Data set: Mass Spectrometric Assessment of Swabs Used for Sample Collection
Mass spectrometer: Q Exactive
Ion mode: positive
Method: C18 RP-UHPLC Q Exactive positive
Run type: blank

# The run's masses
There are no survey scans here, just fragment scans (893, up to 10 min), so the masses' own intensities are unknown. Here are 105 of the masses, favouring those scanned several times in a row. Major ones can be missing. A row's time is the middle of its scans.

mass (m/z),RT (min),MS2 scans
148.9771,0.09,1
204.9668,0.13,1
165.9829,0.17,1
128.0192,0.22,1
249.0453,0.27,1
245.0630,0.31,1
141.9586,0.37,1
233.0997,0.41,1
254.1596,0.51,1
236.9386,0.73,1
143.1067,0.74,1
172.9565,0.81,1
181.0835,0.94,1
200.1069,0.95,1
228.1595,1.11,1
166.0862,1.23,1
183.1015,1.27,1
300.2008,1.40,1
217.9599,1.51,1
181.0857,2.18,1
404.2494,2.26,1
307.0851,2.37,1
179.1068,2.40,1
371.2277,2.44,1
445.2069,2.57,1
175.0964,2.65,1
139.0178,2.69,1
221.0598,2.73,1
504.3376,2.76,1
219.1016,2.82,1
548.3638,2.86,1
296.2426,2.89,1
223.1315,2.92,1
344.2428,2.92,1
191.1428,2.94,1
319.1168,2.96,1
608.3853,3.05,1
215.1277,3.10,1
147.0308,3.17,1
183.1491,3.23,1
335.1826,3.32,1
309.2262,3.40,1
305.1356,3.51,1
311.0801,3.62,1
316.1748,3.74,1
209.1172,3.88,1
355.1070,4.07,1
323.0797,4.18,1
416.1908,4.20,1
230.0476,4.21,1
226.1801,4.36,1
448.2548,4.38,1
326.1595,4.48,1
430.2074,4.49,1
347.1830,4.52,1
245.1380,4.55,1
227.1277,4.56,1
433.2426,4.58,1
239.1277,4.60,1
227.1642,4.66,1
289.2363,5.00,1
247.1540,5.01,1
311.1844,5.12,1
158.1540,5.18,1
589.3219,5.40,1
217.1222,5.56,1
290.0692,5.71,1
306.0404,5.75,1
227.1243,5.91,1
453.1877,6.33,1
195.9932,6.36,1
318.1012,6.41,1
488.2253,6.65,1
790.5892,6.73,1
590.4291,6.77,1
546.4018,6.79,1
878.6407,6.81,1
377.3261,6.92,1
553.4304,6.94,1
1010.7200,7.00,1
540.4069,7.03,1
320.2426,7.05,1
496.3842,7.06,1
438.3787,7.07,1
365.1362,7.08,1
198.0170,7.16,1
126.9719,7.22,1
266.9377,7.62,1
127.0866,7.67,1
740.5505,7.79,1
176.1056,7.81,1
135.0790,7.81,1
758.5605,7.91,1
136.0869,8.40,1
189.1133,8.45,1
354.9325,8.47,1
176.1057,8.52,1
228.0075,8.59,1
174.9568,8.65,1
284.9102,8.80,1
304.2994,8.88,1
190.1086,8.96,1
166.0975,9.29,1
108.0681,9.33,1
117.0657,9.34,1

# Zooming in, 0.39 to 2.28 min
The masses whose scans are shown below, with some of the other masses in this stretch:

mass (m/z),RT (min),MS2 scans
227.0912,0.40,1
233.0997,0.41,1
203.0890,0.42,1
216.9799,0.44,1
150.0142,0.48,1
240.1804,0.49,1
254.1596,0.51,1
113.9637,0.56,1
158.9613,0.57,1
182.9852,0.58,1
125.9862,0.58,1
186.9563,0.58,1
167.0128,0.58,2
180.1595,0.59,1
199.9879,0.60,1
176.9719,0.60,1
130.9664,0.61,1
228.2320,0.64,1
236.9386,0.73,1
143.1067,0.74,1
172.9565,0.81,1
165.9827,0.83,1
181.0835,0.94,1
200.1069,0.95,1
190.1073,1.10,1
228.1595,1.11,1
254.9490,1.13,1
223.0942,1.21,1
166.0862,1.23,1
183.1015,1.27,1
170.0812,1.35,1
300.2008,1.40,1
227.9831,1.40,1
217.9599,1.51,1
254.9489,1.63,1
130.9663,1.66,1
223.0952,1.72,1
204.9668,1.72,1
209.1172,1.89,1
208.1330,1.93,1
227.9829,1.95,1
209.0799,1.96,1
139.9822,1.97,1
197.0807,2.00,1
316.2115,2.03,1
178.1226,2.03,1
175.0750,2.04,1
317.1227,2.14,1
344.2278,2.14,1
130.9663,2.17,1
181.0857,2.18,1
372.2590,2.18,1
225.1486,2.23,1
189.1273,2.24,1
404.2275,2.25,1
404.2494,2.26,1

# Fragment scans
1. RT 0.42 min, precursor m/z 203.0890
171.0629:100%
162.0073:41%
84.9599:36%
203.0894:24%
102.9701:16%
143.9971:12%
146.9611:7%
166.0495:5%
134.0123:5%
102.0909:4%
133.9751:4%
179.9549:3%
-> Ion formula C7H16NaO5+; adduct and structure open. This scan alone may not settle the call.

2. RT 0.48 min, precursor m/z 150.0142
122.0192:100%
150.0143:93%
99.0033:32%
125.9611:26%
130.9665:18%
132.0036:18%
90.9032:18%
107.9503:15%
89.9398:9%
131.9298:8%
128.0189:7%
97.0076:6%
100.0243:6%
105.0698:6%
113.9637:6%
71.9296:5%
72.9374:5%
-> Neutral losses: H2O to 132.0036, CO to 122.0192.

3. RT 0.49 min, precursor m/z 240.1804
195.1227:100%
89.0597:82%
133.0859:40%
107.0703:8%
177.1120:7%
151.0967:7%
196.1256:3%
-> Likely 3,6,9,12-Tetraoxatetradecan-1-ol, CCOCCOCCOCCOCCO (C10H22O5, [M+NH4]+). Estimated probability 0.73. Likely class: Organooxygen compounds.
Fragment ions: m/z 89.0597 C4H9O2+; m/z 107.0703 C4H11O3+ loss of C6H15NO2; m/z 151.0967 C6H15O4+ loss of C4H11NO; m/z 177.1120 C8H17O4+; m/z 195.1227 C8H19O5+ loss of C2H7N
Ranked candidates for C10H22O5 [M+NH4]+: 3,6,9,12-Tetraoxatetradecan-1-ol, CCOCCOCCOCCOCCO, p=0.73; not listed, p=0.27

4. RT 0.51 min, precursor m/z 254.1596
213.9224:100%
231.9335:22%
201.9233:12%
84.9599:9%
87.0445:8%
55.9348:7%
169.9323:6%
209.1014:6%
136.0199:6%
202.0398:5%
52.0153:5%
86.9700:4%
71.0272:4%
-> Likely inorganic or metal-containing ion. Estimated probability 0.80.

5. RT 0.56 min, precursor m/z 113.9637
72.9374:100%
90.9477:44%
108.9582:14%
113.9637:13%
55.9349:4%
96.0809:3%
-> Likely iron adduct ion: FeC2H4NO+. Estimated probability 0.97.

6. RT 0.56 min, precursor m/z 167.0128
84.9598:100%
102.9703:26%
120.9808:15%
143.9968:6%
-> Likely inorganic or metal-containing ion. Estimated probability 0.80.

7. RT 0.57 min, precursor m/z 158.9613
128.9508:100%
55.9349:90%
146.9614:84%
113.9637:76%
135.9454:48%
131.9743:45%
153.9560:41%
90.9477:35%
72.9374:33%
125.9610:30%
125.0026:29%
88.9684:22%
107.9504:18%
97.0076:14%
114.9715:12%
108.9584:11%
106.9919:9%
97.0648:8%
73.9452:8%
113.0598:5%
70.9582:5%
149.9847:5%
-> Likely salt cluster ion. Estimated probability 0.80.

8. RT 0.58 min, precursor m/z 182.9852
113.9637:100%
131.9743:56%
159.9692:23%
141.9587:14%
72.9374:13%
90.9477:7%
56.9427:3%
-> Likely inorganic or metal-containing ion. Estimated probability 0.80.

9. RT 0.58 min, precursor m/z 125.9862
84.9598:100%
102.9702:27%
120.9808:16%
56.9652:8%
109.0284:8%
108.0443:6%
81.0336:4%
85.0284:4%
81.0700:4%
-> Likely calcium adduct ion: CaC3H4NO2+. Estimated probability 0.65.

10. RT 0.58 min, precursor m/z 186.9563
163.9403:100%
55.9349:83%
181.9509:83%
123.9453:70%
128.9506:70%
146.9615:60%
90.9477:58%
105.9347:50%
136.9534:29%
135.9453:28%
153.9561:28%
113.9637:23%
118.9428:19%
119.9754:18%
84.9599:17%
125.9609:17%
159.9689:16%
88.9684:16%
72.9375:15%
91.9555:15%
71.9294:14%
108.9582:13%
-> Likely inorganic or metal-containing ion. Estimated probability 0.80.

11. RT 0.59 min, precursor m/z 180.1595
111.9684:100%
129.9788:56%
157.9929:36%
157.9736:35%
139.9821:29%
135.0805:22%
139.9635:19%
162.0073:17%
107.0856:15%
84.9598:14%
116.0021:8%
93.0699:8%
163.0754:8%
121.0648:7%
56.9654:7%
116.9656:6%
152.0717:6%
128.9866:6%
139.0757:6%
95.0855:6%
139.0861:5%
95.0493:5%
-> Likely inorganic or metal-containing ion. Estimated probability 0.80.

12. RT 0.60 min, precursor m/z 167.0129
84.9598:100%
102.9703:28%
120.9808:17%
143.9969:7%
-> Likely inorganic or metal-containing ion. Estimated probability 0.80.

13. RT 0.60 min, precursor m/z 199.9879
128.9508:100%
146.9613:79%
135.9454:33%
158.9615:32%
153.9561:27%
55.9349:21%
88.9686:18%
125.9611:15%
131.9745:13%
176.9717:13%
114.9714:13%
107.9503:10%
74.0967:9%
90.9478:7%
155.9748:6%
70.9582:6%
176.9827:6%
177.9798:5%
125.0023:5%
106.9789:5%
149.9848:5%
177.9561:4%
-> Likely inorganic or metal-containing ion. Estimated probability 0.80.

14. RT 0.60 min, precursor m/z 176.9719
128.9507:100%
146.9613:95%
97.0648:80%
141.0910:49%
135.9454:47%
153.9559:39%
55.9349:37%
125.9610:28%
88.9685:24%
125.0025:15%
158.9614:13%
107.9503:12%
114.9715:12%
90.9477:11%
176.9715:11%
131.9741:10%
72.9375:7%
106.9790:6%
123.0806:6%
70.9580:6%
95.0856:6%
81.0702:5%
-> Likely inorganic or metal-containing ion. Estimated probability 0.80.

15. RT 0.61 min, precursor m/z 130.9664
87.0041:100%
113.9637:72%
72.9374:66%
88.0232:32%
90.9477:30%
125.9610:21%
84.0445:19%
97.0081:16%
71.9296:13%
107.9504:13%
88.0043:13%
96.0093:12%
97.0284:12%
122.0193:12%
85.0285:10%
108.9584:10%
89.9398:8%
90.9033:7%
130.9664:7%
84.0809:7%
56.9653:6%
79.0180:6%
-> Likely iron adduct ion: FeC2H5NO2+. Estimated probability 0.97.

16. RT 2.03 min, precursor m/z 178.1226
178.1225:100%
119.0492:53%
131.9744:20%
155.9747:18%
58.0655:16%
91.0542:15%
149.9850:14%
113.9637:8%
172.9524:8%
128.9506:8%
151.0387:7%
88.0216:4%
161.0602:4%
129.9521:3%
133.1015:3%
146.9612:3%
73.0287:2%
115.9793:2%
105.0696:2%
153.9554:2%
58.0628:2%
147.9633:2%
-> Ion formula C11H16NO+; adduct and structure open. Estimated probability 0.99.
Fragment ions: m/z 58.0655 C3H8N+ loss of C8H8O; m/z 91.0542 C7H7+ loss of C4H9NO; m/z 105.0696 C8H9+ loss of C3H7NO; m/z 119.0492 C8H7O+ loss of C3H9N; m/z 133.1015 C10H13+ loss of CH3NO; m/z 178.1225 precursor

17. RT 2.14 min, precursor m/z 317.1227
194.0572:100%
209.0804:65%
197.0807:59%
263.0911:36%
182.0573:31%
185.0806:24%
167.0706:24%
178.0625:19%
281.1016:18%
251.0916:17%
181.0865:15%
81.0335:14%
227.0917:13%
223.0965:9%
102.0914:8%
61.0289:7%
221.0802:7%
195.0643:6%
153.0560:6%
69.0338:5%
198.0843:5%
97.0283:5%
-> C14H21O8+; most likely C14H20O8 as [M+H]+. No structure assigned. Estimated probability 0.95.
Fragment ions: m/z 61.0289 C2H5O2+; m/z 69.0338 C4H5O+; m/z 81.0335 C5H5O+; m/z 97.0283 C5H5O2+; m/z 167.0706 C9H11O3+ loss of C5H10O5; m/z 178.0625 C10H10O3+•; m/z 181.0865 C10H13O3+ loss of C4H8O5; m/z 182.0573 C9H10O4+•; m/z 185.0806 C9H13O4+ loss of C5H8O4; m/z 194.0572 C10H10O4+•; m/z 195.0643 C10H11O4+ loss of C4H10O4; m/z 197.0807 C10H13O4+ loss of C4H8O4; m/z 209.0804 C11H13O4+ loss of C3H8O4; m/z 221.0802 C12H13O4+; m/z 223.0965 C12H15O4+ loss of C2H6O4; m/z 227.0917 C11H15O5+ loss of C3H6O3; m/z 251.0916 C13H15O5+; m/z 263.0911 C14H15O5+ loss of 3 H2O; m/z 281.1016 C14H17O6+ loss of 2 H2O

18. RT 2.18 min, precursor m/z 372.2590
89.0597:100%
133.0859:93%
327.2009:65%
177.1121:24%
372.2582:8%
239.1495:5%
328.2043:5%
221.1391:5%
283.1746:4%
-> C16H38NO8+; most likely C16H34O8 as [M+NH4]+. No structure assigned. Estimated probability 0.95. Likely class: Organooxygen compounds.
Fragment ions: m/z 89.0597 C4H9O2+; m/z 133.0859 C6H13O3+; m/z 177.1121 C8H17O4+; m/z 239.1495 C10H23O6+ loss of C6H15NO2; m/z 327.2009 C14H31O8+ loss of C2H7N; m/z 372.2582 precursor
Ranked candidates for C16H34O8 [M+NH4]+: CCOCCOCCOCCOCCOCCOCCOCCO, p=0.20; not listed, p=0.80

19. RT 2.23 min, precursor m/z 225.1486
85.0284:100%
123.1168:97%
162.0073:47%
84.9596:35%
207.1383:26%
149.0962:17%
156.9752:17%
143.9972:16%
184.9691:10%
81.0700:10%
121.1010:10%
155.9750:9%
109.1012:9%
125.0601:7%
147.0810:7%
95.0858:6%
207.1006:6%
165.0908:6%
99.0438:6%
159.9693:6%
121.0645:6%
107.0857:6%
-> Ion formula C13H21O3+; adduct and structure open. Estimated probability 0.98.
Fragment ions: m/z 81.0700 C6H9+ loss of C7H12O3; m/z 85.0284 C4H5O2+ loss of C9H16O; m/z 95.0858 C7H11+ loss of C6H10O3; m/z 99.0438 C5H7O2+ loss of C8H14O; m/z 107.0857 C8H11+ loss of C5H10O3; m/z 109.1012 C8H13+ loss of C5H8O3; m/z 121.0645 C8H9O+ loss of C5H12O2; m/z 121.1010 C9H13+ loss of C4H8O3; m/z 123.1168 C9H15+ loss of C4H6O3; m/z 125.0601 C7H9O2+ loss of C6H12O; m/z 147.0810 C10H11O+; m/z 149.0962 C10H13O+ loss of C3H8O2; m/z 165.0908 C10H13O2+ loss of C3H8O; m/z 207.1383 C13H19O2+ loss of H2O

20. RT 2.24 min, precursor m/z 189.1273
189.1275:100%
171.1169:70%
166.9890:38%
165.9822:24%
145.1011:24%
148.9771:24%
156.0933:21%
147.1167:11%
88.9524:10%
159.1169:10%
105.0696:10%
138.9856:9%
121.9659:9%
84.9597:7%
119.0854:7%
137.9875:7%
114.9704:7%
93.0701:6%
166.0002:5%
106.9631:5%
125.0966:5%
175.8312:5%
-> Best ion formula, uncertain: C13H17O+. Estimated probability 0.90.
Fragment ions: m/z 93.0701 C7H9+ loss of C6H8O; m/z 105.0696 C8H9+ loss of C5H8O; m/z 119.0854 C9H11+ loss of C4H6O; m/z 125.0966 C8H13O+ loss of C5H4; m/z 145.1011 C11H13+ loss of C2H4O; m/z 147.1167 C11H15+ loss of C2H2O; m/z 156.0933 C12H12+•; m/z 159.1169 C12H15+ loss of CH2O; m/z 171.1169 C13H15+ loss of H2O; m/z 189.1275 precursor
Ranked candidates: 7,9-dimethyl-4-methylidenespiro[4.5]deca-6,9-dien-8-one, C=C1CCCC12C=C(C)C(=O)C(C)=C2 as [M+H]+, p=0.13; 8,11-dimethyltricyclo[5.2.2.01,5]undeca-3,10-dien-9-one, CC1=CC23CC=CC2CC1C(C)C3=O as [M+H]+, p=0.11; 4-Oxo-b-ionone, CC(=O)C=CC1=C(C)C(=O)CCC1(C)C as [M+H-H2O]+, p=0.08; not listed, p=0.68

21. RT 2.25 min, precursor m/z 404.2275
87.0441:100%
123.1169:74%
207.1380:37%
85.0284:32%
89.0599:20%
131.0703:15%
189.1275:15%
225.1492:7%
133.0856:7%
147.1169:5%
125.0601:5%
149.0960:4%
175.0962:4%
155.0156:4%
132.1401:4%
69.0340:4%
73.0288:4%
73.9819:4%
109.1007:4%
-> C19H34NO8+; most likely C19H30O8 as [M+NH4]+. No structure assigned. Estimated probability 0.97. Likely class: Prenol lipids.
Fragment ions: m/z 85.0284 C4H5O2+; m/z 87.0441 C4H7O2+; m/z 89.0599 C4H9O2+; m/z 123.1169 C9H15+; m/z 125.0601 C7H9O2+; m/z 131.0703 C6H11O3+; m/z 133.0856 C6H13O3+; m/z 147.1169 C11H15+; m/z 149.0960 C10H13O+; m/z 189.1275 C13H17O+; m/z 207.1380 C13H19O2+ loss of C6H15NO6; m/z 225.1492 C13H21O3+ loss of C6H13NO5
Ranked candidates for C19H30O8 [M+NH4]+: CC(=O)C=C(O)C1=C(C)CC(OC2OC(CO)C(O)C(O)C2O)CC1(C)C, p=0.23; CC(=O)C=CC12OC1(C)CC(OC1OC(CO)C(O)C(O)C1O)CC2(C)C, p=0.08; Sonchuionoside C, CC(=O)C=CC1=C(C)C(O)C(OC2OC(CO)C(O)C(O)C2O)CC1(C)C, p=0.06; Citroside A, CC(=O)C=C=C1C(C)(C)CC(O)CC1(C)OC1OC(CO)C(O)C(O)C1O, p=0.04; not listed, p=0.59

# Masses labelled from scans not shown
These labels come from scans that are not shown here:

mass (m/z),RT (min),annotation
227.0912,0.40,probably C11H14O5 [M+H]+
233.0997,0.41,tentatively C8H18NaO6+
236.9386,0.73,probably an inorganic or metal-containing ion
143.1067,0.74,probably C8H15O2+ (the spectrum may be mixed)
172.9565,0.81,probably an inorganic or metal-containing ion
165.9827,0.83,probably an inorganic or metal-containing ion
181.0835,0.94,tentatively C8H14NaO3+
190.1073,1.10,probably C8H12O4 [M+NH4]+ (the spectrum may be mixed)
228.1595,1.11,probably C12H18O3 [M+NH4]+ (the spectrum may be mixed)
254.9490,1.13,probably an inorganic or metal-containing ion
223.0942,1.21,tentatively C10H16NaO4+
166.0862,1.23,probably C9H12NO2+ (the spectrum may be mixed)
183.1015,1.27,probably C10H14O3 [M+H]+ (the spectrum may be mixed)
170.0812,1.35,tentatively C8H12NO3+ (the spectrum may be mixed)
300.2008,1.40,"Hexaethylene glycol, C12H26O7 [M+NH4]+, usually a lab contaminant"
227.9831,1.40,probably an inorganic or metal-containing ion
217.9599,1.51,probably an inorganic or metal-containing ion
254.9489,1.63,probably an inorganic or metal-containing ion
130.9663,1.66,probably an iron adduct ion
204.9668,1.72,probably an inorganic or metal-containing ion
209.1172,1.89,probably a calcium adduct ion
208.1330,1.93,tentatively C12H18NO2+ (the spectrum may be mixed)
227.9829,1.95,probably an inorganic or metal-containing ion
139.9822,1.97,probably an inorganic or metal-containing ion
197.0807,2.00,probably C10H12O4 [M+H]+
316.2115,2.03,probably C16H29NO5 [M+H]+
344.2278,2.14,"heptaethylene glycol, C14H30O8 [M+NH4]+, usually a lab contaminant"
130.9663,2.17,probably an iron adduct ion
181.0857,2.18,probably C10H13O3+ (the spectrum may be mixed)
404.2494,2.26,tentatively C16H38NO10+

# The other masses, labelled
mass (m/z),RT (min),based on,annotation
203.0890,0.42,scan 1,probably C7H16NaO5+
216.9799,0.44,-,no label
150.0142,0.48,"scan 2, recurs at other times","no label (perhaps background, or a peak's tail)"
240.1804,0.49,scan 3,"likely 3,6,9,12-Tetraoxatetradecan-1-ol, C10H22O5 [M+NH4]+, usually a lab contaminant"
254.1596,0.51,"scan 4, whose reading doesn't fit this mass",no label
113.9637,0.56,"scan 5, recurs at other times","probably an iron adduct ion (perhaps background, or a peak's tail)"
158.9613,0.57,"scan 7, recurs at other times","probably a salt cluster ion (perhaps background, or a peak's tail)"
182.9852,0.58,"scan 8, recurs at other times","probably an inorganic or metal-containing ion (perhaps background, or a peak's tail)"
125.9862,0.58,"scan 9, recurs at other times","probably a calcium adduct ion (perhaps background, or a peak's tail)"
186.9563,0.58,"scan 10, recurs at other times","probably an inorganic or metal-containing ion (perhaps background, or a peak's tail)"
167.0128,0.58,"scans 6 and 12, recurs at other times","probably an inorganic or metal-containing ion (perhaps background, or a peak's tail)"
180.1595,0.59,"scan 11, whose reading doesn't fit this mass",no label
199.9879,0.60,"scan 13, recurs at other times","probably an inorganic or metal-containing ion (perhaps background, or a peak's tail)"
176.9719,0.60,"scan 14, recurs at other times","probably an inorganic or metal-containing ion (perhaps background, or a peak's tail)"
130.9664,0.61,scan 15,probably an iron adduct ion
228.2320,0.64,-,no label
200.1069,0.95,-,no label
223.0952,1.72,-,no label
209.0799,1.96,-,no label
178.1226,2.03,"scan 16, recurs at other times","C11H16NO+ (perhaps background, or a peak's tail)"
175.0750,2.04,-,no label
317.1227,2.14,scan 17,probably C14H20O8 [M+H]+
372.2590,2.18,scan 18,"probably C16H34O8 [M+NH4]+, in a PEG-type series, so probably a contaminant"
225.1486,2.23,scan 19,C13H21O3+
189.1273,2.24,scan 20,tentatively C13H17O+
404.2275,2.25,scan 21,probably C19H30O8 [M+NH4]+